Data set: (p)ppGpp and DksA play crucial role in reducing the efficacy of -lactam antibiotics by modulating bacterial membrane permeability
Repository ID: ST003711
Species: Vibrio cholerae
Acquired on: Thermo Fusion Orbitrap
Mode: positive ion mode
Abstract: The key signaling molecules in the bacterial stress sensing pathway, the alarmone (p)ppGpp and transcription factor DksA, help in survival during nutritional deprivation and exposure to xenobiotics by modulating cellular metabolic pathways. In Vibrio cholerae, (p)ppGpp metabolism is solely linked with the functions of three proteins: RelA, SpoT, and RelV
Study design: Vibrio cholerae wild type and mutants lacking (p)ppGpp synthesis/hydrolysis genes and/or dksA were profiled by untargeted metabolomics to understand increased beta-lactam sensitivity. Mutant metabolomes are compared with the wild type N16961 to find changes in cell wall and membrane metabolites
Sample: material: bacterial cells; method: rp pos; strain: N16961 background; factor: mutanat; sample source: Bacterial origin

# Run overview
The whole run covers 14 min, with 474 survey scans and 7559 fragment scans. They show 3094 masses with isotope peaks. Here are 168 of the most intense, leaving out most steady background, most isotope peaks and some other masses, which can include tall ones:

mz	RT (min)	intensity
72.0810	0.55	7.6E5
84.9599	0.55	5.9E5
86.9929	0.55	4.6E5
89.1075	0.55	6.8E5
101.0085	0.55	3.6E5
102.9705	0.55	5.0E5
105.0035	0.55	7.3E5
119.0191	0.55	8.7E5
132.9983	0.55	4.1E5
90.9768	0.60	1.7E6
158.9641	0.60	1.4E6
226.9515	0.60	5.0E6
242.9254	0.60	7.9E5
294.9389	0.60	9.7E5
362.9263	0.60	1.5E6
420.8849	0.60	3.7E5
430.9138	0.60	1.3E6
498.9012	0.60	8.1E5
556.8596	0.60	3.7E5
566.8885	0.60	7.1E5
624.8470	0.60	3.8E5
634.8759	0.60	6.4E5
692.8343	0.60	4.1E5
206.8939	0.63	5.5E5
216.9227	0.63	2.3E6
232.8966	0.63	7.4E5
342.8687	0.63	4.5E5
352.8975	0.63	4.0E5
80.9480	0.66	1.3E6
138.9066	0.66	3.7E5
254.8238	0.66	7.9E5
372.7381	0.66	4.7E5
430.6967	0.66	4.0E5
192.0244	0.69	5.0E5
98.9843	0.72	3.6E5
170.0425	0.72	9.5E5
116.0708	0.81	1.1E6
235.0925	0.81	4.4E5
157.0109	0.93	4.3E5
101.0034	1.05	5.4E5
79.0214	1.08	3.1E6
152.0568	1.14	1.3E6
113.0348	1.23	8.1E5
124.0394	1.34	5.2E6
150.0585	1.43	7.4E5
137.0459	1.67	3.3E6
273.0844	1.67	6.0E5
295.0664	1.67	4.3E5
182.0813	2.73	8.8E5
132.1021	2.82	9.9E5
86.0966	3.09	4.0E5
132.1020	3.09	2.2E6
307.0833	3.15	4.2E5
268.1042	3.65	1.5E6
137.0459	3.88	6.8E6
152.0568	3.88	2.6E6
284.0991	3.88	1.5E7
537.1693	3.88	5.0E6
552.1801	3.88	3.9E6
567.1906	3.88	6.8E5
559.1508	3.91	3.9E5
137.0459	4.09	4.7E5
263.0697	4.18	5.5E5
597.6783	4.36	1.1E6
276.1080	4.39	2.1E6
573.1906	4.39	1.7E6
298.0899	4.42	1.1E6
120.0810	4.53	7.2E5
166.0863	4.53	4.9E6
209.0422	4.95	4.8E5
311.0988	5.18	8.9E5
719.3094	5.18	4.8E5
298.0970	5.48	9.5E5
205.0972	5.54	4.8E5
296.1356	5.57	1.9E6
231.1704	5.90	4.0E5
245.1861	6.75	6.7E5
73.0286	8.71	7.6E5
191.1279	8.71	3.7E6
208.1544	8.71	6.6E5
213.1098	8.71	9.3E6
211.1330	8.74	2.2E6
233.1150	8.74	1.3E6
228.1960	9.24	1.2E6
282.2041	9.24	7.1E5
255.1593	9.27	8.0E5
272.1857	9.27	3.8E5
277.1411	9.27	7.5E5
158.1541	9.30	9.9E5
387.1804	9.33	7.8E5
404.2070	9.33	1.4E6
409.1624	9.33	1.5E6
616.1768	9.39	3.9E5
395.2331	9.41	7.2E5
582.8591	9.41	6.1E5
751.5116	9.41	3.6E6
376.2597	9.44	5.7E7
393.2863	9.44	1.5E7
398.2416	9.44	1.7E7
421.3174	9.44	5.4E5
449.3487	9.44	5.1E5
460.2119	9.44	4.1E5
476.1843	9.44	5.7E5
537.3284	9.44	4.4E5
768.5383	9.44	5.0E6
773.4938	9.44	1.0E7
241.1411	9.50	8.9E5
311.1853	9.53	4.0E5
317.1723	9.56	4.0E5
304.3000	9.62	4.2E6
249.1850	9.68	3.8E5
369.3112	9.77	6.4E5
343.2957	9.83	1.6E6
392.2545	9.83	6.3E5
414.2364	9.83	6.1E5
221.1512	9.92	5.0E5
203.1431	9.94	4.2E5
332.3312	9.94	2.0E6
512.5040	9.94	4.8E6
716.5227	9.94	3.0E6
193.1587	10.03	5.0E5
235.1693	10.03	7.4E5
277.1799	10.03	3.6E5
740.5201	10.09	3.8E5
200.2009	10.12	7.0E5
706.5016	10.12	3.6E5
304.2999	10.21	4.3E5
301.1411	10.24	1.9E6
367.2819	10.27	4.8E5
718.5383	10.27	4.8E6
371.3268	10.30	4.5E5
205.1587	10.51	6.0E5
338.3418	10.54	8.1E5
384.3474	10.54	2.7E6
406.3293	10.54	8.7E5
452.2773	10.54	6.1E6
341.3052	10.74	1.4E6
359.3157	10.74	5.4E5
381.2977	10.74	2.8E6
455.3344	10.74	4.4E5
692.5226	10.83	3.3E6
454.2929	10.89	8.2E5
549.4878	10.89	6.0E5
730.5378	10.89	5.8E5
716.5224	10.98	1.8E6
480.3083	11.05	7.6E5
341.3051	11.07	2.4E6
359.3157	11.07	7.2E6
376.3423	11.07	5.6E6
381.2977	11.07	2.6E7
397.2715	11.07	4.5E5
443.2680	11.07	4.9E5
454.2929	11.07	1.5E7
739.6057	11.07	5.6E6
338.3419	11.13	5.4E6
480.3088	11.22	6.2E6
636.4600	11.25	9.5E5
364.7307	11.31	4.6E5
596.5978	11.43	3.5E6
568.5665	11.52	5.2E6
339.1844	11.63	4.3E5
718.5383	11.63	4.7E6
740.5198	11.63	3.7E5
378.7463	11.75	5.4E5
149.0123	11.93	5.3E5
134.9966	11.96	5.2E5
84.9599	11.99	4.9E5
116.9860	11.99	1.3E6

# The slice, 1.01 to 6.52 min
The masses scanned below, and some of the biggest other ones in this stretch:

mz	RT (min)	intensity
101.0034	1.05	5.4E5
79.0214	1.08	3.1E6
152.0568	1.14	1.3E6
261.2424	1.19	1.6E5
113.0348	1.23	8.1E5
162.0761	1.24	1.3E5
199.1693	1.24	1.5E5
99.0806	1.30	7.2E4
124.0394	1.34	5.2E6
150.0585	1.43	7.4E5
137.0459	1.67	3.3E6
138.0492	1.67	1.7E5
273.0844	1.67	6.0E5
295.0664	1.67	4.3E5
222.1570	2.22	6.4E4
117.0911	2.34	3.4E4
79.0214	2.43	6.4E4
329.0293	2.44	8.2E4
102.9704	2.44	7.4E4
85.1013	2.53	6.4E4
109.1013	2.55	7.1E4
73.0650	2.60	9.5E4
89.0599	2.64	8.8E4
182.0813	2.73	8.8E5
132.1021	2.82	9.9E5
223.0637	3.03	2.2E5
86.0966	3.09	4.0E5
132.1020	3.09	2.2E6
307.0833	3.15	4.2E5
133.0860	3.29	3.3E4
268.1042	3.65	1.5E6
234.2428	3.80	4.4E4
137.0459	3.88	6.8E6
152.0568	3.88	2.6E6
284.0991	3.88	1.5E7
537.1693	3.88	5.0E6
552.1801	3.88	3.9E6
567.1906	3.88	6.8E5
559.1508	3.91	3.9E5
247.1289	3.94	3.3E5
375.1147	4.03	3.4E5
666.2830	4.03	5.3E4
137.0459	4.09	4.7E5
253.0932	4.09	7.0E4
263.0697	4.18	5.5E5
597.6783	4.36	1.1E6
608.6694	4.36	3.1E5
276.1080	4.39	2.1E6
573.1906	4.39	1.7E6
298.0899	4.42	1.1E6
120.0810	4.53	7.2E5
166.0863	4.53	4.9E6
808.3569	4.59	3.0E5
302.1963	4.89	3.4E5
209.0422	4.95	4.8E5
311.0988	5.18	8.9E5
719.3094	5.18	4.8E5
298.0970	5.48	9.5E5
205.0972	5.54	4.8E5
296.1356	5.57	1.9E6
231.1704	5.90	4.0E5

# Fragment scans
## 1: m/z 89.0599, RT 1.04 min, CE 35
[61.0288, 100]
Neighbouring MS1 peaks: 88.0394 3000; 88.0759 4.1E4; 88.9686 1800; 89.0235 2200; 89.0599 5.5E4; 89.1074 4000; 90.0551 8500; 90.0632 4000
Ion formula C4H9O2+; adduct and structure open. Confidence 0.99.
Peak assignments:
61.0288 C2H5O2+ (C2H4 lost)

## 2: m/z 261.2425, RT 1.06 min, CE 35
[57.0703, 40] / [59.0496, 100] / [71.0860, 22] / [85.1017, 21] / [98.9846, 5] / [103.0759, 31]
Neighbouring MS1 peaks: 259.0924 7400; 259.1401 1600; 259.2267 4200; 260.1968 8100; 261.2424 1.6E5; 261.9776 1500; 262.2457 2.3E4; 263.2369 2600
Ion C15H33O3+, likely [M+H]+ of C15H32O3; structure open. Confidence 0.97. Likely class: Organooxygen compounds.
Peak assignments:
57.0703 C4H9+
59.0496 C3H7O+
71.0860 C5H11+
85.1017 C6H13+
103.0759 C5H11O2+
Possible structures for C15H32O3 [M+H]+ (probability):
1-[2-(2-methoxyethoxy)ethoxy]decane, CCCCCCCCCCOCCOCCOC, p=0.45
none of these, p=0.55

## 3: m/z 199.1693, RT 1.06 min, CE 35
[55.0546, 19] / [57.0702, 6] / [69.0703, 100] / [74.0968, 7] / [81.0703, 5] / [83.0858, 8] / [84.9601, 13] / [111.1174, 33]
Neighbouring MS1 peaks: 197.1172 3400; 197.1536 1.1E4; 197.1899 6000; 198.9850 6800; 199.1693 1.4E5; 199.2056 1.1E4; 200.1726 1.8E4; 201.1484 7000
Ion formula C12H23O2+; adduct and structure open. Confidence 1.00.
Peak assignments:
55.0546 C4H7+
57.0702 C4H9+
69.0703 C5H9+
81.0703 C6H9+
83.0858 C6H11+
111.1174 C8H15+ (C4H8O2 lost)

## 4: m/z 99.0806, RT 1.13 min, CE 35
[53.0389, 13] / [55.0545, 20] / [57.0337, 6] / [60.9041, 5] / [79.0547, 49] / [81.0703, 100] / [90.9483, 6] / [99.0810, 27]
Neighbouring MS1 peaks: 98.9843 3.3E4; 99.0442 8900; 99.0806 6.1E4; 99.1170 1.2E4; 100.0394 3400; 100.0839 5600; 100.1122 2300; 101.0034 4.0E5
Ion C6H11O+, likely [M+H]+ of C6H10O; structure open. Confidence 0.78.
Peak assignments:
53.0389 C4H5+ (C2H6O lost)
55.0545 C4H7+ (C2H4O lost)
57.0337 C3H5O+ (C3H6 lost)
81.0703 C6H9+ (H2O lost)
99.0810 C6H11O+ precursor
Possible structures for C6H10O [M+H]+ (probability):
Cyclohexanone, O=C1CCCCC1, p=0.21
3-methylcyclopentanone, CC1CCC(=O)C1, p=0.08
4-hexen-3-one, CC=CC(=O)CC, p=0.07
none of these, p=0.64

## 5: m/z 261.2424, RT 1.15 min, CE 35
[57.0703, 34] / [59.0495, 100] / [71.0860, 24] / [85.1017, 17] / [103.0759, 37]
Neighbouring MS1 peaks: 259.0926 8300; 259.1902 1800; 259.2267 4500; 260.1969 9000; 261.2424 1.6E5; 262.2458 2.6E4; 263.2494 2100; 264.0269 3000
Ion C15H33O3+, likely [M+H]+ of C15H32O3; structure open. Confidence 0.97. Likely class: Organooxygen compounds.
Peak assignments:
57.0703 C4H9+
59.0495 C3H7O+
71.0860 C5H11+
85.1017 C6H13+
103.0759 C5H11O2+
Possible structures for C15H32O3 [M+H]+ (probability):
1-[2-(2-methoxyethoxy)ethoxy]decane, CCCCCCCCCCOCCOCCOC, p=0.45
none of these, p=0.55

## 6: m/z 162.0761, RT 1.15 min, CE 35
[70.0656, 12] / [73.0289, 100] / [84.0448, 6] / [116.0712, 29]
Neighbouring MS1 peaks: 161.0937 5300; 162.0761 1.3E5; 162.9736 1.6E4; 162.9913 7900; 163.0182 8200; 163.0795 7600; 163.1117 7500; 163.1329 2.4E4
Ion formula C6H12NO4+; adduct and structure open. Confidence 0.99.
Peak assignments:
70.0656 C4H8N+ (C2H4O4 lost)
73.0289 C3H5O2+ (C3H7NO2 lost)
84.0448 C4H6NO+ (C2H6O3 lost)
116.0712 C5H10NO2+ (CH2O2 lost)

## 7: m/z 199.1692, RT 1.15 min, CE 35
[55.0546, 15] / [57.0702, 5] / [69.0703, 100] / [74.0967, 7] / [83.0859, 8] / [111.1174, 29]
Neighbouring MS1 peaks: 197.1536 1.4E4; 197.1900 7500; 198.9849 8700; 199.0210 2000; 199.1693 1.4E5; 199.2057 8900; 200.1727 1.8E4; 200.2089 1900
Ion formula C12H23O2+; adduct and structure open. Confidence 1.00.
Peak assignments:
55.0546 C4H7+
57.0702 C4H9+
69.0703 C5H9+
83.0859 C6H11+
111.1174 C8H15+ (C4H8O2 lost)

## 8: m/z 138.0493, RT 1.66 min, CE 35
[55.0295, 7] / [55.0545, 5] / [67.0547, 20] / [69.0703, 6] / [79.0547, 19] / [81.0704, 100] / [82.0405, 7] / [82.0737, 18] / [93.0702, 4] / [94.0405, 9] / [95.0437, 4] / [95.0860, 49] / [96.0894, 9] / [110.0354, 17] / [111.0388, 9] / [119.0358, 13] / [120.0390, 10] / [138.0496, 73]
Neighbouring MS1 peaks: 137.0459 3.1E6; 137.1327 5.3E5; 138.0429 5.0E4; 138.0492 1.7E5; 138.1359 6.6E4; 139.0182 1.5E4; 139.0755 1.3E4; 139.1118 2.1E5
Ion formula C5H5N4O+; adduct and structure open. The selected precursor is its M+1 isotope peak.

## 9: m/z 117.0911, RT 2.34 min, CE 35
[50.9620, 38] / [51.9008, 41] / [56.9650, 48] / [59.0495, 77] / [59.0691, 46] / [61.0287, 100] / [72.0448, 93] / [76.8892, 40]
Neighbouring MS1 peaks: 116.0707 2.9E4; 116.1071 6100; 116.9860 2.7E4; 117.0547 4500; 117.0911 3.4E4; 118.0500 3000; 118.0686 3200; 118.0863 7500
Ion formula C6H13O2+; adduct and structure open. Much of the strong signal is not assigned to this ion. The spectrum may be mixed.

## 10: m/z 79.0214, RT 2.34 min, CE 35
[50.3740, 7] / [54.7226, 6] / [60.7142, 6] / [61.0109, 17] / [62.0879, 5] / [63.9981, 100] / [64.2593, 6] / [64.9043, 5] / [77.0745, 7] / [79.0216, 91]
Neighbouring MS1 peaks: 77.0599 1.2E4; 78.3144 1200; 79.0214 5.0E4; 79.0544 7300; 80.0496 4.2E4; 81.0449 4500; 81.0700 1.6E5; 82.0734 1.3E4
Tentative composition C2H7OS+. Confidence 0.88.
Peak assignments:
61.0109 C2H5S+ (H2O lost)
79.0216 C2H7OS+ precursor
Possible structures for C2H6OS [M+H]+ (probability):
Dimethyl sulfoxide, C[S+](C)[O-], p=0.07
2-Mercaptoethanol, OCCS, p=0.03
none of these, p=0.90

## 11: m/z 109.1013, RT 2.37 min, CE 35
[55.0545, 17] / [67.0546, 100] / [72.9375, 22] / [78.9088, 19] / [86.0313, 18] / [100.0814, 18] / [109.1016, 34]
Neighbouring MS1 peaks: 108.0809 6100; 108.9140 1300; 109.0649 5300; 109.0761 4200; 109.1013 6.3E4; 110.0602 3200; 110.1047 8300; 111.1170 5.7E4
Ion formula C8H13+; adduct and structure open. This scan alone may not settle the call. Confidence 0.97.
Peak assignments:
55.0545 C4H7+ (C4H6 lost)
67.0546 C5H7+ (C3H6 lost)
109.1016 C8H13+ precursor

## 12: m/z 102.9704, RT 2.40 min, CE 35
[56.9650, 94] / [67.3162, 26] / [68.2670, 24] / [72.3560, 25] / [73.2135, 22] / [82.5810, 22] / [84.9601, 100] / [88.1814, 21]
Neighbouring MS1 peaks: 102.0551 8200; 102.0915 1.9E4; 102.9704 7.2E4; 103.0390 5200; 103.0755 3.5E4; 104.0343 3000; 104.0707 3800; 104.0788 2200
Reads as inorganic or metal-containing ion. Confidence 0.80.

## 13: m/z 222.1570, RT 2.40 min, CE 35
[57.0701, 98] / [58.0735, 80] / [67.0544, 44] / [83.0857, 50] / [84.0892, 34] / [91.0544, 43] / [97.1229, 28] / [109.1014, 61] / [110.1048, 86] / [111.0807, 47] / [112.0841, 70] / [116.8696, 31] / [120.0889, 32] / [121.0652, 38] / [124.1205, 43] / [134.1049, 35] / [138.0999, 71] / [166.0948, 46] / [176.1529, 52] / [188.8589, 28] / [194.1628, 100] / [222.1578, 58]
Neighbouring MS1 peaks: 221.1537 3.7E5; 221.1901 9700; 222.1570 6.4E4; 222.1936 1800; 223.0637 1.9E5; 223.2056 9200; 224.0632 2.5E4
Ion formula C14H21O2+; adduct and structure open. The selected precursor is its M+1 isotope peak.

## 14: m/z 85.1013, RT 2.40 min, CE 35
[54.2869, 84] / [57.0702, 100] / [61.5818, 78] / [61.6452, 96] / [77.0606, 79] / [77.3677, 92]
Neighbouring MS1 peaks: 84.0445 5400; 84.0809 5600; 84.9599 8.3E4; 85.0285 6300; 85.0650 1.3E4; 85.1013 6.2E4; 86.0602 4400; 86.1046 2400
Ion formula C6H13+; adduct and structure open. This scan alone may not settle the call. Much of the strong signal is not assigned to this ion. The spectrum may be mixed.

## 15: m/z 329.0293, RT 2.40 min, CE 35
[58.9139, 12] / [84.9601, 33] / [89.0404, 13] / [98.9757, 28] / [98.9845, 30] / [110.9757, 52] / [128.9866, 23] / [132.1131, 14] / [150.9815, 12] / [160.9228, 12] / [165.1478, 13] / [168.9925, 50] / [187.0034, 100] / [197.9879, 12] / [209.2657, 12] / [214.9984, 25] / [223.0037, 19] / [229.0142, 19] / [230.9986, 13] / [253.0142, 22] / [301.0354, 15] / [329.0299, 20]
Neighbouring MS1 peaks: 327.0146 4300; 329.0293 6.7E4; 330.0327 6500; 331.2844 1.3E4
Probably not a sample metabolite as such: calcium adduct ion, CaC10H13N2O8+. This scan alone may not settle the call. Confidence 0.74.

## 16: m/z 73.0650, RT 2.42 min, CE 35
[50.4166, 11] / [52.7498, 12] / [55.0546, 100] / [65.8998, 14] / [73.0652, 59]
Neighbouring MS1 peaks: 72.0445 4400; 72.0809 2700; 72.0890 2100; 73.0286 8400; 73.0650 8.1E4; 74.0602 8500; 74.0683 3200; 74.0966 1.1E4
Ion formula C4H9O+; adduct and structure open. This scan alone may not settle the call. Confidence 0.98.
Peak assignments:
55.0546 C4H7+ (H2O lost)
73.0652 C4H9O+ precursor
Possible structures for C4H8O [M+H]+ (probability):
2-methylpropanal, CC(C)C=O, p=0.13
Butanone, CCC(C)=O, p=0.07
Butanal, CCCC=O, p=0.03
none of these, p=0.77

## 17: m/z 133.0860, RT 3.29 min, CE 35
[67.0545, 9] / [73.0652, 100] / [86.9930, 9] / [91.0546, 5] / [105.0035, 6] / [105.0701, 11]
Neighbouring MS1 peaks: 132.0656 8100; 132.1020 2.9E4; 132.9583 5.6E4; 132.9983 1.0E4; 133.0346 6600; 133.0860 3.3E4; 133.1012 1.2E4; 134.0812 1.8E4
Ion C6H13O3+, likely [M+H]+ of C6H12O3; structure open. Confidence 1.00.
Peak assignments:
67.0545 C5H7+
73.0652 C4H9O+ (C2H4O2 lost)
Possible structures for C6H12O3 [M+H]+ (probability):
Propylene glycol methyl ether acetate, COCC(C)OC(C)=O, p=0.06
1-Acetoxy-1-ethoxyethane, CCOC(C)OC(C)=O, p=0.06
none of these, p=0.88

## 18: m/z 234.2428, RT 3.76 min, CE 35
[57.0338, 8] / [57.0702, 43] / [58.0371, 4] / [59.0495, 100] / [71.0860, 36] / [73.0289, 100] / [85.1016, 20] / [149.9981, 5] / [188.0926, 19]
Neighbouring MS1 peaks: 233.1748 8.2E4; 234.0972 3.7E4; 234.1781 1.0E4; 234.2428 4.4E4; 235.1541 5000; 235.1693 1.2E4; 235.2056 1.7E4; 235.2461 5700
Ion C13H32NO2+, likely [M+NH4]+ of C13H28O2; structure open. Confidence 0.91. Likely class: Organooxygen compounds. The spectrum may be mixed.
Peak assignments:
57.0338 C3H5O+
57.0702 C4H9+
59.0495 C3H7O+
71.0860 C5H11+
85.1016 C6H13+

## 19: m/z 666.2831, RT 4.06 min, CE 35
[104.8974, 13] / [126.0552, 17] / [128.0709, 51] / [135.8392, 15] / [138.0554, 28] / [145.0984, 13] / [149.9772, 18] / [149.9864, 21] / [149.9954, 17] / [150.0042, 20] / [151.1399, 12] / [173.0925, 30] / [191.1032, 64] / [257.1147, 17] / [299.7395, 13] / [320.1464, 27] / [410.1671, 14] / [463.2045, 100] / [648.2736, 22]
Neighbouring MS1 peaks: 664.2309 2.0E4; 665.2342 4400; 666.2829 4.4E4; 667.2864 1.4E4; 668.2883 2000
Ion C26H44N5O15+, likely [M+H]+ of C26H43N5O15; structure open. Confidence 0.96.
Peak assignments:
126.0552 C6H8NO2+
128.0709 C6H10NO2+
138.0554 C7H8NO2+
145.0984 C6H13N2O2+
150.0042 C3H4NO6+
173.0925 C7H13N2O3+
191.1032 C7H15N2O4+
257.1147 C11H17N2O5+
320.1464 C12H22N3O7+
410.1671 C16H28NO11+
648.2736 C26H42N5O14+ (H2O lost)
Possible structures for C26H43N5O15 [M+H]+ (probability):
CC(=O)NC1C(O)OC(CO)C(O)C1OC(C)C(=O)NC(C)C(=O)NC(CCC(=O)NC(CCCC(N)C(=O)O)C(=O)O)C(=O)O, p=0.43
CC(=O)NC(C=O)C(OC(C)C(=O)NC(C)C(=O)NC(CCC(=O)NC(CCCC(N)C(=O)O)C(=O)O)C(=O)O)C(O)C(O)CO, p=0.14
CC(=O)NC1C(O)OC(CO)C(OC(C)C(=O)NC(C)C(=O)NC(CCC(=O)NC(CCCC(N)C(=O)O)C(=O)O)C(=O)O)C1O, p=0.04
none of these, p=0.39

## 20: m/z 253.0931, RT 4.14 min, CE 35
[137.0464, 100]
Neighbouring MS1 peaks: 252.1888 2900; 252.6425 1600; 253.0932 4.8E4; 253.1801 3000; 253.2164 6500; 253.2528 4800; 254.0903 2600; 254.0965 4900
Level 2: Deoxyinosine | C10H12N4O4 | [M+H]+ | O=c1[nH]cnc2c1ncn2C1CC(O)C(CO)O1. Belongs to Purine nucleosides.
Peak assignments:
137.0464 C5H5N4O+

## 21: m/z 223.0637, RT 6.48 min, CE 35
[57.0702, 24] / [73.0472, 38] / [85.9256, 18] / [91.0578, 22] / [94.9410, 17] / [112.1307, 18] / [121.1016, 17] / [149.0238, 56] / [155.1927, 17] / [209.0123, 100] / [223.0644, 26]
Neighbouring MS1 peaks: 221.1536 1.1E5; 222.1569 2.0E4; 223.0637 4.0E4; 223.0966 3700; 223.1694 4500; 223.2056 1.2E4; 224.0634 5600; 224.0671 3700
Fragments with one fitting formula: 57.0702 C4H9+.

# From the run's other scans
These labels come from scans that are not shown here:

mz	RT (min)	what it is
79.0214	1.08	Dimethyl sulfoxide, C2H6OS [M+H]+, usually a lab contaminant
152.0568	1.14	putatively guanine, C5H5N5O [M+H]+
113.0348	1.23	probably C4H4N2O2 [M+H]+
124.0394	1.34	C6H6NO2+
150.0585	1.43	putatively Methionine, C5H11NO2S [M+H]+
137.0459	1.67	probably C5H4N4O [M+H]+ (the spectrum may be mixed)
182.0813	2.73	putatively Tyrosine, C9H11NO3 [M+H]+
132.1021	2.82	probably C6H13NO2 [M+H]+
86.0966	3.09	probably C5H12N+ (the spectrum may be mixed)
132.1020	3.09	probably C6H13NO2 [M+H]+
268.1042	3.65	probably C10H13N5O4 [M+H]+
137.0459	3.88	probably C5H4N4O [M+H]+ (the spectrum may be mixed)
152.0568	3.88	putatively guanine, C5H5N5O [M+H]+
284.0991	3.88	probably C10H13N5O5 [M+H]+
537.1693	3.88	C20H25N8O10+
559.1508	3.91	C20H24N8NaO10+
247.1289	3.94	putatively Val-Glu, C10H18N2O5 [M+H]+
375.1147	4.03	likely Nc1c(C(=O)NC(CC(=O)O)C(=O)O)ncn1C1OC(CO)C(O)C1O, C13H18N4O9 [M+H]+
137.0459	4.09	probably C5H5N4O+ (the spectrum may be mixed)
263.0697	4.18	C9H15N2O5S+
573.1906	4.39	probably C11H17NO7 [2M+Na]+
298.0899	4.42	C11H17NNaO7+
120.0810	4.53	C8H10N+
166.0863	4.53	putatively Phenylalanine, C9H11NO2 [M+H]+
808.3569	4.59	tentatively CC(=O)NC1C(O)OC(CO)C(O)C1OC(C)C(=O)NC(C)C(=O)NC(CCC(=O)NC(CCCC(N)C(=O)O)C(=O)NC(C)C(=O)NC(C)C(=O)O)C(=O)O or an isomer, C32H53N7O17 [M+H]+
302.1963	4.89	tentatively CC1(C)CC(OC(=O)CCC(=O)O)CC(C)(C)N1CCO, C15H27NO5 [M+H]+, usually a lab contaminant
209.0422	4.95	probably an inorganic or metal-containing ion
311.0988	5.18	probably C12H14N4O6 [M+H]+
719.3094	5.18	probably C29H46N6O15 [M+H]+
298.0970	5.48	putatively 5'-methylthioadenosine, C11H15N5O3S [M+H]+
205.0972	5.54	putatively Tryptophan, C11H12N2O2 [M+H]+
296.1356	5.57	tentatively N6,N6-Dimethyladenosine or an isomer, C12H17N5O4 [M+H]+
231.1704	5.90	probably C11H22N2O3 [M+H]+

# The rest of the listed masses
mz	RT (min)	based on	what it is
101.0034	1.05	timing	probably [M+Na]+ of the molecule that gives 79.0214 (Dimethyl sulfoxide), usually a lab contaminant
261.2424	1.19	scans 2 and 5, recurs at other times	probably C15H32O3 [M+H]+ (perhaps background, or a peak's tail)
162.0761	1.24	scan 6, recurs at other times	C6H12NO4+ (perhaps background, or a peak's tail)
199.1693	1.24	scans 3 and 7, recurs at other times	C12H23O2+ (perhaps background, or a peak's tail)
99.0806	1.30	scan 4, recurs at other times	probably C6H10O [M+H]+ (perhaps background, or a peak's tail)
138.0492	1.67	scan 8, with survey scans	probably an isotope peak of 137.0459
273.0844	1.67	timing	probably [2M+H]+ of the molecule that gives 137.0459 (C5H4N4O)
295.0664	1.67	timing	probably [2M+Na]+ of the molecule that gives 137.0459 (C5H4N4O)
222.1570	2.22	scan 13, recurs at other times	perhaps an isotope peak of C14H21O2+ (perhaps background, or a peak's tail)
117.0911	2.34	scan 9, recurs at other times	probably C6H13O2+ (the spectrum may be mixed) (perhaps background, or a peak's tail)
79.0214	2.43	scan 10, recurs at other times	tentatively C2H7OS+ (perhaps background, or a peak's tail)
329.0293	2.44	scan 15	probably a calcium adduct ion
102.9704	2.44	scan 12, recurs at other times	probably an inorganic or metal-containing ion (perhaps background, or a peak's tail)
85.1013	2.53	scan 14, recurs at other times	probably C6H13+ (the spectrum may be mixed) (perhaps background, or a peak's tail)
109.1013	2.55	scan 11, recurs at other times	probably C8H13+ (perhaps background, or a peak's tail)
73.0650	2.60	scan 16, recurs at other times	probably C4H9O+ (perhaps background, or a peak's tail)
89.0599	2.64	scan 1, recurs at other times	C4H9O2+ (perhaps background, or a peak's tail)
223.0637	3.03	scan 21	unlabelled
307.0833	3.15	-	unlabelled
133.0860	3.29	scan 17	probably C6H12O3 [M+H]+
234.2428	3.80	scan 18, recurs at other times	probably C13H28O2 [M+NH4]+ (the spectrum may be mixed) (perhaps background, or a peak's tail)
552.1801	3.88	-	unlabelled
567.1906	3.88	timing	probably [2M+H]+ of the molecule that gives 284.0991 (C10H13N5O5)
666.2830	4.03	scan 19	probably C26H43N5O15 [M+H]+
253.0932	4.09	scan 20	putatively Deoxyinosine, C10H12N4O4 [M+H]+
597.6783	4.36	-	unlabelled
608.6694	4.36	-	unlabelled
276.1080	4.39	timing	probably [M+H]+ of the molecule that gives 573.1906 (C11H17NO7)

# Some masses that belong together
- At 1.08 min, 2 masses probably come from one molecule, Dimethyl sulfoxide (C2H6OS), usually a lab contaminant: 79.0214 [M+H]+ and 101.0034 [M+Na]+.
- At 1.67 min, 3 masses probably come from one molecule, C5H4N4O: 137.0459 [M+H]+, 273.0844 [2M+H]+ and 295.0664 [2M+Na]+.
- At 3.88 min, 2 masses probably come from one molecule, C10H13N5O5: 284.0991 [M+H]+ and 567.1906 [2M+H]+.
- At 4.39 min, 2 masses probably come from one molecule, C11H17NO7: 573.1906 [2M+Na]+ and 276.1080 [M+H]+.